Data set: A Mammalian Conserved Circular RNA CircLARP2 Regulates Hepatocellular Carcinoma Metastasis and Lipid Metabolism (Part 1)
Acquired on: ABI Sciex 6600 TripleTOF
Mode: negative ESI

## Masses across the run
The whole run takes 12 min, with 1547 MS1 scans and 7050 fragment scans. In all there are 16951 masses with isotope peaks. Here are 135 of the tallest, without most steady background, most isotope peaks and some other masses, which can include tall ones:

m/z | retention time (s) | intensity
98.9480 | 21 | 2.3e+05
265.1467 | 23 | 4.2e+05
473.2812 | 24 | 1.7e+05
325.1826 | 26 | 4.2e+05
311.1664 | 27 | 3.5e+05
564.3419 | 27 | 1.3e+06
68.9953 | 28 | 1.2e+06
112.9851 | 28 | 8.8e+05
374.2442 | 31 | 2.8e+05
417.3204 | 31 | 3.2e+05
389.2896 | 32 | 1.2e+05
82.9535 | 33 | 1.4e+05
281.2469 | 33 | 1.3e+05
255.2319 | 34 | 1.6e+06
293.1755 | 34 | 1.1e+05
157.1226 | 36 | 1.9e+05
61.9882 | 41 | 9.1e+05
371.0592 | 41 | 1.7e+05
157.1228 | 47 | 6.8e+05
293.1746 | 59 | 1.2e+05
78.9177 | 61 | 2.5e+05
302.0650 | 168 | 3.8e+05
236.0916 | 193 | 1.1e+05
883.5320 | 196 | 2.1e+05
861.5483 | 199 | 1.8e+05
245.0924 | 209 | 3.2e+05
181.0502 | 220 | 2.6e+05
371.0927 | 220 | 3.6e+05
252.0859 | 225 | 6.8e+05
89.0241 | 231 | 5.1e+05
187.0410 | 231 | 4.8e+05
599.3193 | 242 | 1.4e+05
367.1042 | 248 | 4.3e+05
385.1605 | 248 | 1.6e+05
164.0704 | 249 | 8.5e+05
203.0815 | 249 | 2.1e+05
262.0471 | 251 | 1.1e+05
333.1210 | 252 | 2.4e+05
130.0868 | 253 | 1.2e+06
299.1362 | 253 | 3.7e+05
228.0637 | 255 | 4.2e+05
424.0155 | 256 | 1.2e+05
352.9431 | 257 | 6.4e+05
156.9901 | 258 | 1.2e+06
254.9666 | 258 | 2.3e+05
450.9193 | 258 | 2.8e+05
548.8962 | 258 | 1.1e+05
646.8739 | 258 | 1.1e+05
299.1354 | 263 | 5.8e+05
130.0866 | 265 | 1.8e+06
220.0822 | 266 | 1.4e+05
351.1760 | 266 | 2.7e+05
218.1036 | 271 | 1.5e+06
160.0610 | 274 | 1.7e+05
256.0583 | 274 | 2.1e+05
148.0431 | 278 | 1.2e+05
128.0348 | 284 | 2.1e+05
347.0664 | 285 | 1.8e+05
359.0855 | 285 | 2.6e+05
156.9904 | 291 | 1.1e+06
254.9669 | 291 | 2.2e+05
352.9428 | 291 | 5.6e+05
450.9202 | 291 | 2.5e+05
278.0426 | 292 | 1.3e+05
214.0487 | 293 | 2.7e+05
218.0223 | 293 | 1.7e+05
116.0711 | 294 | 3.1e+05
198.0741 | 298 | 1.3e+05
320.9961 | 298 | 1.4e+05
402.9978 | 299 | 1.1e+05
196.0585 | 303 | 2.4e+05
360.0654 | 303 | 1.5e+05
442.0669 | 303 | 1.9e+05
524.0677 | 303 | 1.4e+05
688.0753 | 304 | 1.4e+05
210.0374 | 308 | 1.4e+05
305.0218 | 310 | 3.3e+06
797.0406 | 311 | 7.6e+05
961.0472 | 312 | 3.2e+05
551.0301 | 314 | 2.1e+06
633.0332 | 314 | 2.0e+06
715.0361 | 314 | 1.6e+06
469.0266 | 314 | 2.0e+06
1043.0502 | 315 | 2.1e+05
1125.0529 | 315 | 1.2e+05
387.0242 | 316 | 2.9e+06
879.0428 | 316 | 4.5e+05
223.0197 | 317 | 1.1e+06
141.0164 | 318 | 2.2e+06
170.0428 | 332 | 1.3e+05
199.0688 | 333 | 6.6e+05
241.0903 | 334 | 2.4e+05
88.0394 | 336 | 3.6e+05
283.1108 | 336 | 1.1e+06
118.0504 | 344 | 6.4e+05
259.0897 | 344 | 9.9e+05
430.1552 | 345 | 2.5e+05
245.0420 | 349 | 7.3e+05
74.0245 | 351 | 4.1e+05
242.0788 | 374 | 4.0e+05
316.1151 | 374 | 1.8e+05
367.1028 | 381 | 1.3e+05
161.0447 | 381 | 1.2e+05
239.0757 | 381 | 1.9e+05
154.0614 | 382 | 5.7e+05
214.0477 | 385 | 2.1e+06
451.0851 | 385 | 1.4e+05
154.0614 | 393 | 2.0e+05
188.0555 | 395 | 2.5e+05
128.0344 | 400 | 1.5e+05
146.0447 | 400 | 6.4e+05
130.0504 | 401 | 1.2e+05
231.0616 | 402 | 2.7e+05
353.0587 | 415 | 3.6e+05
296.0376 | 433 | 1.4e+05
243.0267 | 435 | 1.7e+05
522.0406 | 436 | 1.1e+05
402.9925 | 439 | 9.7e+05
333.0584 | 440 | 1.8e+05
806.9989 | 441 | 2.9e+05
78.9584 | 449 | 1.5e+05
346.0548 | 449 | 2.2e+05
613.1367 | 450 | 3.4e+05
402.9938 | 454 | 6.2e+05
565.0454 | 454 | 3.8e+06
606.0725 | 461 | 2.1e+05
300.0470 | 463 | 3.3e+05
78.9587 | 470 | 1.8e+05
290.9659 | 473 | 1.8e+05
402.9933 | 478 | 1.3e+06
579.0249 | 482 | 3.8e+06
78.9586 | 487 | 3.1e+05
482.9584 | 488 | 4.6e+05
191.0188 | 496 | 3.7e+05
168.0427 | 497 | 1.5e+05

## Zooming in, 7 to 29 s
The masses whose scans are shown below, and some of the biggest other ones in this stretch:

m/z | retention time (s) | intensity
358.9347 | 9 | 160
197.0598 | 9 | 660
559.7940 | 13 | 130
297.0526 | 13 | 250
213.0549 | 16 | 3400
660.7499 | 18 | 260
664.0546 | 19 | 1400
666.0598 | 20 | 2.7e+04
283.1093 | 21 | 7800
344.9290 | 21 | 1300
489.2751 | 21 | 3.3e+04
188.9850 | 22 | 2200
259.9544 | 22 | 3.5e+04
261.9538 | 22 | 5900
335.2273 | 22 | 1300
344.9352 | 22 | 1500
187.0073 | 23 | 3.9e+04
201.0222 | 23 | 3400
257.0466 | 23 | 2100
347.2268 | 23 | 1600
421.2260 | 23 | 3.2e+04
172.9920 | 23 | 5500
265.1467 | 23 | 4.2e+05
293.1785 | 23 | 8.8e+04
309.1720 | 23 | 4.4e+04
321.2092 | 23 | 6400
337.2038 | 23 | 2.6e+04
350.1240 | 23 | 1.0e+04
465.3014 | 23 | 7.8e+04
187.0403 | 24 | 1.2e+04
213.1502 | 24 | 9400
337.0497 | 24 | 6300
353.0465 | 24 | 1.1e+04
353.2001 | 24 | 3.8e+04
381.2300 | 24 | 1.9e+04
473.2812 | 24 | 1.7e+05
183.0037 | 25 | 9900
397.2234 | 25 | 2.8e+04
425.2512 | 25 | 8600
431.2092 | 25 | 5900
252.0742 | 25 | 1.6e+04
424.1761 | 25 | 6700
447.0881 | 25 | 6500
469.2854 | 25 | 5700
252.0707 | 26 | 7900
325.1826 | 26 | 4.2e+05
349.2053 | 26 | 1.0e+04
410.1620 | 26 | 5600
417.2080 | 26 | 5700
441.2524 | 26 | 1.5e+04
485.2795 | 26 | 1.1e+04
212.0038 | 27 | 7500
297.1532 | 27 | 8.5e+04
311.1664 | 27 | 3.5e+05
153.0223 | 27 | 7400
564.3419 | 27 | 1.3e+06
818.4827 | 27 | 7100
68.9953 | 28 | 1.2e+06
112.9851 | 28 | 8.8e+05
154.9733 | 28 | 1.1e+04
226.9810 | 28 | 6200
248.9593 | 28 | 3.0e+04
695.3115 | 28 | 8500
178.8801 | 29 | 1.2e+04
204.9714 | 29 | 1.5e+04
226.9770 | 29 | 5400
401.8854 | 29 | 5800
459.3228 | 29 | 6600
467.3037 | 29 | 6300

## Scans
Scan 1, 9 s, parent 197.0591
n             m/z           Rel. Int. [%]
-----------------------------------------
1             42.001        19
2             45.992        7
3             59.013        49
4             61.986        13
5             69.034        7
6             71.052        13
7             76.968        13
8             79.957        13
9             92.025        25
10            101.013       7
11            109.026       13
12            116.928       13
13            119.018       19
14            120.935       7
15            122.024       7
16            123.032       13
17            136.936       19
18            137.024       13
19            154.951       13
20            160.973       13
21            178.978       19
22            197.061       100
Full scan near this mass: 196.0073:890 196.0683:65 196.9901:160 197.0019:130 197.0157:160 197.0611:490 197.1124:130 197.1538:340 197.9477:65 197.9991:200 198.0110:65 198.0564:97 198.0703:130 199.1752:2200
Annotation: Tentative composition C13H9O2-. Some main peaks are unassigned, so the spectrum may be mixed. The spectrum may be mixed.

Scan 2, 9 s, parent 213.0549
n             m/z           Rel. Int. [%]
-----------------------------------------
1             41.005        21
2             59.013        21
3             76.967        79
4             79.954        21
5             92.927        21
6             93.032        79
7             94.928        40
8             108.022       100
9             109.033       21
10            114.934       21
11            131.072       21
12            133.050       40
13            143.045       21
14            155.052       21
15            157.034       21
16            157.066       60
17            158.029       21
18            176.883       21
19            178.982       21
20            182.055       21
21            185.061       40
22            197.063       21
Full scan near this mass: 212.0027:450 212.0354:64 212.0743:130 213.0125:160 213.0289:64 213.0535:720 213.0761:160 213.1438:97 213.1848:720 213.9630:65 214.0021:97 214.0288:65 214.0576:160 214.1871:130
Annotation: Ion formula C13H9O3-; adduct and structure open. Some main peaks are unassigned, so the spectrum may be mixed. The spectrum may be mixed.

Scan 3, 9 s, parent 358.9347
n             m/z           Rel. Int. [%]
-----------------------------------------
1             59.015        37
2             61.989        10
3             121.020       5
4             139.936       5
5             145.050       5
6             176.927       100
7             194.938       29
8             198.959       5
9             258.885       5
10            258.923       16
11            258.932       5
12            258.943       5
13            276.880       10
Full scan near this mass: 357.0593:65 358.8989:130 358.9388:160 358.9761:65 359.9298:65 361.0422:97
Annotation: Reads as inorganic or metal-containing ion. Estimated probability 0.65.

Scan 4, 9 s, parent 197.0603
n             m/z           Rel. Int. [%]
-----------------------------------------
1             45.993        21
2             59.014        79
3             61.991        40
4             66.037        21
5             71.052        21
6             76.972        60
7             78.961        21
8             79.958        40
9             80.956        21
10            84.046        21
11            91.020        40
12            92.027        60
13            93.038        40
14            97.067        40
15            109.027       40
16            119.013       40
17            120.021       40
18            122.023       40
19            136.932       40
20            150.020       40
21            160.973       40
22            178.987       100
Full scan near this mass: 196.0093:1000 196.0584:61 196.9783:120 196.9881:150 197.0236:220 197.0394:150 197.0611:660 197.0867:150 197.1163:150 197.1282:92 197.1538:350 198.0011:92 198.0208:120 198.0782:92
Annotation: Neutral losses: C6H6 to 119.013. Fragments with one fitting formula: 59.014 C2H3O2-. The spectrum may be mixed.

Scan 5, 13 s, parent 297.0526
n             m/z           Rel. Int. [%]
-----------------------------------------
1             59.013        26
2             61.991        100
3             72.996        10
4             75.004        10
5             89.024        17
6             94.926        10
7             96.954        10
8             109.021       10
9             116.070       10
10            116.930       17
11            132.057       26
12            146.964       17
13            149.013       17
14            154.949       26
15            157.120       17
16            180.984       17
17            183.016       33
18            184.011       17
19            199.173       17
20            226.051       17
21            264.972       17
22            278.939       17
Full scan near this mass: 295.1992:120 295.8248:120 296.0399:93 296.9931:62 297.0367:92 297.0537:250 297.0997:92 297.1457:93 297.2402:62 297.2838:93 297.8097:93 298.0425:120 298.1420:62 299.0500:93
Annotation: Fragments with one fitting formula: 89.024 C3H5O3-, 59.013 C2H3O2-. Often a marker: 89.024 (lactate); isomers are possible. The spectrum may be mixed.

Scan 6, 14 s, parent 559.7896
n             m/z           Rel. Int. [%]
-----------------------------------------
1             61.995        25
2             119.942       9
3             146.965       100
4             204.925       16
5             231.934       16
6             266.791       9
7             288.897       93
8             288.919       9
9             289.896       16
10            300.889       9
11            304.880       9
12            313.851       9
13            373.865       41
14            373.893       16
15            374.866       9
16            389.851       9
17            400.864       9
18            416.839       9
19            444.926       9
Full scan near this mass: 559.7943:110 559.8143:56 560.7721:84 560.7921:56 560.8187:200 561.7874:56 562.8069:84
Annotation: Reads as inorganic or metal-containing ion. Estimated probability 0.65.

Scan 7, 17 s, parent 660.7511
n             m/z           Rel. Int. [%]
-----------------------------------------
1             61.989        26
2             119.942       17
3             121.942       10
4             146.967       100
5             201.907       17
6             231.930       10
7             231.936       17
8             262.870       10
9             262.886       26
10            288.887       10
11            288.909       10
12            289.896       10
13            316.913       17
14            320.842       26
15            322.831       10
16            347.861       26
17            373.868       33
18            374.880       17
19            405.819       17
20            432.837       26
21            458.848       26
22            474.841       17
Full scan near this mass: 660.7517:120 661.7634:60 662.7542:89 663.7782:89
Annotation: Reads as inorganic or metal-containing ion. Estimated probability 0.65.

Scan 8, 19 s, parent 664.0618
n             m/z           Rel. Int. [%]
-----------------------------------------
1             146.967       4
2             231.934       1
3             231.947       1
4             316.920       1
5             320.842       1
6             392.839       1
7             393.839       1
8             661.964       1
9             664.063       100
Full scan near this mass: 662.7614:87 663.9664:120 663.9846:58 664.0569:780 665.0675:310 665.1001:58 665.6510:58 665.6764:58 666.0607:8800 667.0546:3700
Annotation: Reads as inorganic or metal-containing ion. Estimated probability 0.65.

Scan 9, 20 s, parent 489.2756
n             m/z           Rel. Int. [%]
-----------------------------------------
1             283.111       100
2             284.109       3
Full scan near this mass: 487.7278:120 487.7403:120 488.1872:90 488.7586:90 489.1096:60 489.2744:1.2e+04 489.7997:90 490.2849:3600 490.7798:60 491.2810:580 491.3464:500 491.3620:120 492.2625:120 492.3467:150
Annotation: Ion C28H42O5P-, likely [M-H]- of C28H43O5P; structure open. Estimated probability 0.78.
Assigned peaks:
283.111: C14H20O4P-

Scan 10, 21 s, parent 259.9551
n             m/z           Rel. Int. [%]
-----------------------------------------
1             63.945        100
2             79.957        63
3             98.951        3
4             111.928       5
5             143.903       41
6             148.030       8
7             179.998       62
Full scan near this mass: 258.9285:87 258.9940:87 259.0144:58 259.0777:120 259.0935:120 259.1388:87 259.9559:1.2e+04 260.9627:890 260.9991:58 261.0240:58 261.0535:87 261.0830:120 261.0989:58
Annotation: Reads as inorganic or metal-containing ion. Estimated probability 0.80.

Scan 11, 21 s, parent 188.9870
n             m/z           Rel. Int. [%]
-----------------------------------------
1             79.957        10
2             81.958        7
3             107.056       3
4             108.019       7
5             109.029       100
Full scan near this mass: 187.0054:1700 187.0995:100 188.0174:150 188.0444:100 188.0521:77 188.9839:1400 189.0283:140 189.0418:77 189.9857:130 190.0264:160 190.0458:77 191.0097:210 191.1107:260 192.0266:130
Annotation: Ion C6H5O5S-, likely [M-H]- of C6H6O5S; structure open. Estimated probability 0.96. Class: Organic sulfuric acids and derivatives.
Structure candidates for C6H6O5S [M-H]-, most likely first:
0.46 Pyrocatechol sulfate, O=S(=O)(O)Oc1ccccc1O
0.54 not listed
Assigned peaks:
109.029: C6H5O2-

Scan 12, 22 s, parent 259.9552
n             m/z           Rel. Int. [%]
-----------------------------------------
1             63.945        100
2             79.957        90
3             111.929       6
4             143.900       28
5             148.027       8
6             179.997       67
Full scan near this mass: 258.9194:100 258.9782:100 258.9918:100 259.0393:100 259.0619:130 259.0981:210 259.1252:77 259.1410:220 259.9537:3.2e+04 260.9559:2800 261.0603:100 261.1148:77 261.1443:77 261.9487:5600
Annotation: Reads as inorganic or metal-containing ion. Estimated probability 0.80.

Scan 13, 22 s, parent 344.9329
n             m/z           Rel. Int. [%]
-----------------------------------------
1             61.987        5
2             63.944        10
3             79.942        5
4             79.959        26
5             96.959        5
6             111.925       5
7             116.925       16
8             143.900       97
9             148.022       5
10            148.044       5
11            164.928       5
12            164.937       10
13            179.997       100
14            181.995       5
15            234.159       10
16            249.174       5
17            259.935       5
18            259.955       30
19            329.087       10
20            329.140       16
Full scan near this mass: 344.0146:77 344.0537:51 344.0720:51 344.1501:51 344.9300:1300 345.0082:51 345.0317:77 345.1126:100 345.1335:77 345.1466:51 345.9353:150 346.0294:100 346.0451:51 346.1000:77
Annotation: Reads as inorganic or metal-containing ion. Estimated probability 0.80.

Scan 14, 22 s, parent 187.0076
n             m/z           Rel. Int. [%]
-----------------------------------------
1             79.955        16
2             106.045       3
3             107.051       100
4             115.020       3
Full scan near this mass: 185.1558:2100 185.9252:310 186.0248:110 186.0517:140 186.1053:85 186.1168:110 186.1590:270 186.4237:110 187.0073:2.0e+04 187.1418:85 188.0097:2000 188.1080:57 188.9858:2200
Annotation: [M-H]- of C7H8O4S, probably p-Cresol sulfate, Cc1ccc(OS(=O)(=O)O)cc1. Estimated probability 0.73. Class: Organic sulfuric acids and derivatives.
Structure candidates for C7H8O4S [M-H]-, most likely first:
0.73 p-Cresol sulfate, Cc1ccc(OS(=O)(=O)O)cc1
0.05 o-cresol sulfate, Cc1ccccc1OS(=O)(=O)O
0.22 not listed
Assigned peaks:
107.051: C7H7O- from *Oc1ccc(C)cc1

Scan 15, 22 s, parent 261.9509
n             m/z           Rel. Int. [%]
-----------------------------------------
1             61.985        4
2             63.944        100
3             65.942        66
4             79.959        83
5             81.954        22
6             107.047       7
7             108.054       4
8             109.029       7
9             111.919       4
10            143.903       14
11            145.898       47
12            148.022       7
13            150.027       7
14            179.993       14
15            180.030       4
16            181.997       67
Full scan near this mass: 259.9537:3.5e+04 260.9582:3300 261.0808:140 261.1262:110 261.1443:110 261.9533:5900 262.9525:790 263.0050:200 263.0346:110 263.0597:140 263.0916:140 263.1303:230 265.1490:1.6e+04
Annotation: Reads as inorganic or metal-containing ion. Estimated probability 0.80.

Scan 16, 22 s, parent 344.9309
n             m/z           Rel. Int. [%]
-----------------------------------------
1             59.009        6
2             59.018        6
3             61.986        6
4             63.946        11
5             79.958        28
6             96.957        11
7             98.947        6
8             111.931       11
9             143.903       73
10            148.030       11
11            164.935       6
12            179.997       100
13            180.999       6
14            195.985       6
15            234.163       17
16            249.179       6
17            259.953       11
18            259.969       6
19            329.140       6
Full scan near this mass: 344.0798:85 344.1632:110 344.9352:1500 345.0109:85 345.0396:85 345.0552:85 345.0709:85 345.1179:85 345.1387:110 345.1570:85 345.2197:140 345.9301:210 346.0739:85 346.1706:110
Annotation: Reads as inorganic or metal-containing ion. Estimated probability 0.80.

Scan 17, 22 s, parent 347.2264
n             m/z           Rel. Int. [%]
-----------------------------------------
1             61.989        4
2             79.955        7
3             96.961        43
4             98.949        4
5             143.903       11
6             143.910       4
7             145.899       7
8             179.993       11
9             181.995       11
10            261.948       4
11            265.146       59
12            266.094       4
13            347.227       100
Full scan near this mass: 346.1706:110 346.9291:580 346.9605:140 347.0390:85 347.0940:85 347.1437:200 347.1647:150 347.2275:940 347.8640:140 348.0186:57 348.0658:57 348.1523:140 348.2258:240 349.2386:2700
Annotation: Formula candidates: C18H35O4S-, score 0.10. The spectrum may be mixed.

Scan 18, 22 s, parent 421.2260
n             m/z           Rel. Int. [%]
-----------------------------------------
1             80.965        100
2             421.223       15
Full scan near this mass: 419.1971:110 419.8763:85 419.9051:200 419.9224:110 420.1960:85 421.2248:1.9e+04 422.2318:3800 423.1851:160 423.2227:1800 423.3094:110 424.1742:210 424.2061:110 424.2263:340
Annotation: Tentatively Docusate, CCCCC(CC)COC(=O)CC(C(=O)OCC(CC)CCCC)S(=O)(=O)O (C20H38O7S, [M-H]-). Estimated probability 0.52. Class: Fatty Acyls.
Structure candidates for C20H38O7S [M-H]-, most likely first:
0.52 Docusate, CCCCC(CC)COC(=O)CC(C(=O)OCC(CC)CCCC)S(=O)(=O)O
0.09 CC(COC(=O)CC(C(=O)OCC(C)CC(C)(C)C)S(=O)(=O)O)CC(C)(C)C
0.08 1,4-dioctoxy-1,4-dioxobutane-2-sulfonic acid, CCCCCCCCOC(=O)CC(C(=O)OCCCCCCCC)S(=O)(=O)O
0.05 1,4-di(octan-4-yloxy)-1,4-dioxobutane-2-sulfonic acid, CCCCC(CCC)OC(=O)CC(C(=O)OC(CCC)CCCC)S(=O)(=O)O
0.04 1,4-di(octan-2-yloxy)-1,4-dioxobutane-2-sulfonic acid, CCCCCCC(C)OC(=O)CC(C(=O)OC(C)CCCCCC)S(=O)(=O)O
0.22 not listed
Assigned peaks:
80.965: HO3S-
421.223: precursor

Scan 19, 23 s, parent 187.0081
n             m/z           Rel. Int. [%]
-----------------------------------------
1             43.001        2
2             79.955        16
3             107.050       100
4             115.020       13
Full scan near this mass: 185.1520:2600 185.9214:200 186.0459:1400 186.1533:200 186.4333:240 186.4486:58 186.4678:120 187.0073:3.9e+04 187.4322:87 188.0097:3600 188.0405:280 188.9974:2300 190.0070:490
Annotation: Formula candidates: C7H7O4S-, score 0.48.

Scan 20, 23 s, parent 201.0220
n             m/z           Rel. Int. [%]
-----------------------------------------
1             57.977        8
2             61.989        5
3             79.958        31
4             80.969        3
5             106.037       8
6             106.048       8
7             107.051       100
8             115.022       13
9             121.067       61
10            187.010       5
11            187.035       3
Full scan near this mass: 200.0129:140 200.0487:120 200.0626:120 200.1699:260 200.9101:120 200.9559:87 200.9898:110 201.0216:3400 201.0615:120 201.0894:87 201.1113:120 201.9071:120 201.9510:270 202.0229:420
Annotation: Ion C8H9O4S-, likely [M-H]- of C8H10O4S; structure open. This scan alone may not settle the call. Estimated probability 0.82.
Structure candidates for C8H10O4S [M-H]-, most likely first:
0.16 4-ethylphenyl hydrogen sulfate, CCc1ccc(OS(=O)(=O)O)cc1
0.04 3-ethylphenyl sulfate, CCc1cccc(OS(=O)(=O)O)c1
0.03 2,5-dimethylphenyl hydrogen sulfate, Cc1ccc(C)c(OS(=O)(=O)O)c1
0.77 not listed
Assigned peaks:
107.051: C7H7O-
115.022: C5H7OS-
121.067: C8H9O-

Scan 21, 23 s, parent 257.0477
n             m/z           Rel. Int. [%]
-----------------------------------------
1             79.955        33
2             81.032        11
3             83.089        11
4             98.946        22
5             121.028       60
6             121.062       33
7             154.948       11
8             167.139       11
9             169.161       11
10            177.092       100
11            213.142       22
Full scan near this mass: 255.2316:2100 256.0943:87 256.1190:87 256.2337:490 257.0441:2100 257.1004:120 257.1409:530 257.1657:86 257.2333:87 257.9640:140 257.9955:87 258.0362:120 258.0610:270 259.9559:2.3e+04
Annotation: Ion formula C11H13O5S-; adduct and structure open. This scan alone may not settle the call.

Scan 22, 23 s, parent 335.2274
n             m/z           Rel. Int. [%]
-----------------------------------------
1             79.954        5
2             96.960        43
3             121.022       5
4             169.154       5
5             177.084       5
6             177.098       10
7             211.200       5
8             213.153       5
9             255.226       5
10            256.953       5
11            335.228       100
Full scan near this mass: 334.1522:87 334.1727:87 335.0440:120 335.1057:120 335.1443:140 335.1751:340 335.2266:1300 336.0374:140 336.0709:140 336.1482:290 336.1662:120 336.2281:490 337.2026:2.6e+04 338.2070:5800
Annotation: Tentative composition C17H35O4S-. This ion alone may not settle the call.

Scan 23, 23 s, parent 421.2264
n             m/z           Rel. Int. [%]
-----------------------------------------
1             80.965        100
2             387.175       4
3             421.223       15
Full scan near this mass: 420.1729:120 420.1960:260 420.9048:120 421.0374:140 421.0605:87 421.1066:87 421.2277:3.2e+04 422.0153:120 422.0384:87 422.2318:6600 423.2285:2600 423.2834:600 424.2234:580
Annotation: Tentatively Docusate, CCCCC(CC)COC(=O)CC(C(=O)OCC(CC)CCCC)S(=O)(=O)O or a related isomer (C20H38O7S, [M-H]-). Estimated probability 0.52. Class: Fatty Acyls.
Structure candidates for C20H38O7S [M-H]-, most likely first:
0.48 Docusate, CCCCC(CC)COC(=O)CC(C(=O)OCC(CC)CCCC)S(=O)(=O)O
0.12 1,4-dioctoxy-1,4-dioxobutane-2-sulfonic acid, CCCCCCCCOC(=O)CC(C(=O)OCCCCCCCC)S(=O)(=O)O
0.03 1,4-di(octan-3-yloxy)-1,4-dioxobutane-2-sulfonic acid, CCCCCC(CC)OC(=O)CC(C(=O)OC(CC)CCCCC)S(=O)(=O)O
0.37 not listed
Assigned peaks:
80.965: HO3S-
421.223: precursor

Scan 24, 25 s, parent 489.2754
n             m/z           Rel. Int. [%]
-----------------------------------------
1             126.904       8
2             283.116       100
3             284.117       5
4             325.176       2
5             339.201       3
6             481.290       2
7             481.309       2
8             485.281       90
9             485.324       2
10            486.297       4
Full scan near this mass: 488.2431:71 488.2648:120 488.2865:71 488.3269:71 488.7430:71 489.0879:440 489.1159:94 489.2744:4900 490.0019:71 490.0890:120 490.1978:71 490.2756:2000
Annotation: Ion formula C28H42O5P-; adduct and structure open. This scan alone may not settle the call. Some main peaks are unassigned, so the spectrum may be mixed.

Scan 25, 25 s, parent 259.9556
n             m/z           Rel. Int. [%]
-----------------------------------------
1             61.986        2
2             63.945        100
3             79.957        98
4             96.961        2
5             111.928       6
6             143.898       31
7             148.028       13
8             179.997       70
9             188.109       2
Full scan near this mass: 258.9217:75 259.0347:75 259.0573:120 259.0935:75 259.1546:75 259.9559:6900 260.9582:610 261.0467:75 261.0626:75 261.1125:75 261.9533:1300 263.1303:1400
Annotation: Reads as inorganic or metal-containing ion. Estimated probability 0.80.

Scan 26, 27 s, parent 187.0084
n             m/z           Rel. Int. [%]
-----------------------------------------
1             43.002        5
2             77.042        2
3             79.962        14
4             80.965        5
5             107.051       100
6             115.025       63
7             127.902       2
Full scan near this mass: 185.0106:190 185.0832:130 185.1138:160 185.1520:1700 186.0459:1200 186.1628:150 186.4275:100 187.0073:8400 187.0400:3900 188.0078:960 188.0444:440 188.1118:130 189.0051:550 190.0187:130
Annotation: Neutral losses: SO3 to 107.051. Fragments with one fitting formula: 107.051 C7H7O-.

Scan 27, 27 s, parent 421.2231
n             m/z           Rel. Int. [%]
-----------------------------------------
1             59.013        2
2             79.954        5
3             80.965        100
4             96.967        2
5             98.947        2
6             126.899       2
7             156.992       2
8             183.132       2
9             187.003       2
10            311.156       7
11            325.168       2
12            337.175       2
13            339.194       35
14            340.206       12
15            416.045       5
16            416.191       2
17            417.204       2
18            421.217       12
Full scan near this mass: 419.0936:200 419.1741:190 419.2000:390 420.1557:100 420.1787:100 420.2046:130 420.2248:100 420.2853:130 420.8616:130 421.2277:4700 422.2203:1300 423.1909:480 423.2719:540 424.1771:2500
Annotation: Ion C20H37O7S-, likely [M-H]- of C20H38O7S; structure open. Estimated probability 0.93. Class: Fatty Acyls. This scan alone may not settle the call.
Assigned peaks:
80.965: HO3S-
311.156: C13H27O6S-

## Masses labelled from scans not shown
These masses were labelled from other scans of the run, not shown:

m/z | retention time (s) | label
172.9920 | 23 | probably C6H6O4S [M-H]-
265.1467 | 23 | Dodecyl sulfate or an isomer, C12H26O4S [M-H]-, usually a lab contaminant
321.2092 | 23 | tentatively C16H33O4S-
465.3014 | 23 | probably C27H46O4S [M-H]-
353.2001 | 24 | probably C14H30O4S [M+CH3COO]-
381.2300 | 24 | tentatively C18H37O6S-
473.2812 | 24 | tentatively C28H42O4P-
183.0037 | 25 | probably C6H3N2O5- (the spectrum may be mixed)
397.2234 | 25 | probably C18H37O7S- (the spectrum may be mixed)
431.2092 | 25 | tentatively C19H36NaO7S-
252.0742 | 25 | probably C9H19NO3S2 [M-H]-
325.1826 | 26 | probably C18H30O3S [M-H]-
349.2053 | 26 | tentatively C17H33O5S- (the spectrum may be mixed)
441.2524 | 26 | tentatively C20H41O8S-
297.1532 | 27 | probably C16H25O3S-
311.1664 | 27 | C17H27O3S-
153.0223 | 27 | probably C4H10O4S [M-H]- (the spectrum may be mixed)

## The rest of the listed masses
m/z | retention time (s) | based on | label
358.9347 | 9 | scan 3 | probably an inorganic or metal-containing ion
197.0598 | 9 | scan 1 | tentatively C13H9O2- (the spectrum may be mixed)
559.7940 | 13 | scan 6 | probably an inorganic or metal-containing ion
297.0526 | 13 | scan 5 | not assigned
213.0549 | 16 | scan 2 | probably C13H9O3- (the spectrum may be mixed)
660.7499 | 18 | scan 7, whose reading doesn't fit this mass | not assigned
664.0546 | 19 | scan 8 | probably an inorganic or metal-containing ion
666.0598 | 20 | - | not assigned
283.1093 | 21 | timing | probably an in-source fragment of the molecule that gives 489.2751 (C28H43O5P)
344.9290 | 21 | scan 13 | probably an inorganic or metal-containing ion
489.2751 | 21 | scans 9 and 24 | probably C28H43O5P [M-H]-
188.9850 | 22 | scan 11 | probably C6H6O5S [M-H]-
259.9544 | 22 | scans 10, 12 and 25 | probably an inorganic or metal-containing ion
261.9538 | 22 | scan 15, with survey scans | probably an isotope peak of 259.9544
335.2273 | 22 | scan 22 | tentatively C17H35O4S-
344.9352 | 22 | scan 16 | probably an inorganic or metal-containing ion
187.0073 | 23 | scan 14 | likely p-Cresol sulfate, C7H8O4S [M-H]-
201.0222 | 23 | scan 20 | probably C8H10O4S [M-H]-
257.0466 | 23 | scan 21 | probably C11H13O5S-
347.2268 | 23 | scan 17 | not assigned
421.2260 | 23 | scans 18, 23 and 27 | tentatively Docusate, C20H38O7S [M-H]-, usually a lab contaminant
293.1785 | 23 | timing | probably [M-H]- of the molecule that gives 353.2001 (C14H30O4S)
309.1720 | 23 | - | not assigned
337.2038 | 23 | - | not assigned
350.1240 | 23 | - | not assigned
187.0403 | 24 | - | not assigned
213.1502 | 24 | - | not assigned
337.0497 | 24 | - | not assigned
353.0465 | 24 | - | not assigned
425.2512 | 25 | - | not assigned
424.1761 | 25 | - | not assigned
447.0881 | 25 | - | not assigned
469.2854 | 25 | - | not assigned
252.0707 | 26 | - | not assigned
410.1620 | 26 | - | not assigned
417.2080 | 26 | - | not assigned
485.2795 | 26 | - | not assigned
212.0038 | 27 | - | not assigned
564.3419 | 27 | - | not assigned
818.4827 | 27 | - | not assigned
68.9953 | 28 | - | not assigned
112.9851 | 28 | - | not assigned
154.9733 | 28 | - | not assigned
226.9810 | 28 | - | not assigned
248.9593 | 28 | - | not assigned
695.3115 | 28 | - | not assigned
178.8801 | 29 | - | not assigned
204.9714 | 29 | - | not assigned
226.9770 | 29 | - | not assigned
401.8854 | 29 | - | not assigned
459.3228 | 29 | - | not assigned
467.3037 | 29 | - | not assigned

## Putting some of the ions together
- At 21 s, 2 masses probably come from one molecule, C28H43O5P: 489.2751 [M-H]- and 283.1093 fragment.
- At 24 s, 2 masses probably come from one molecule, C14H30O4S: 353.2001 [M+CH3COO]- and 293.1785 [M-H]-.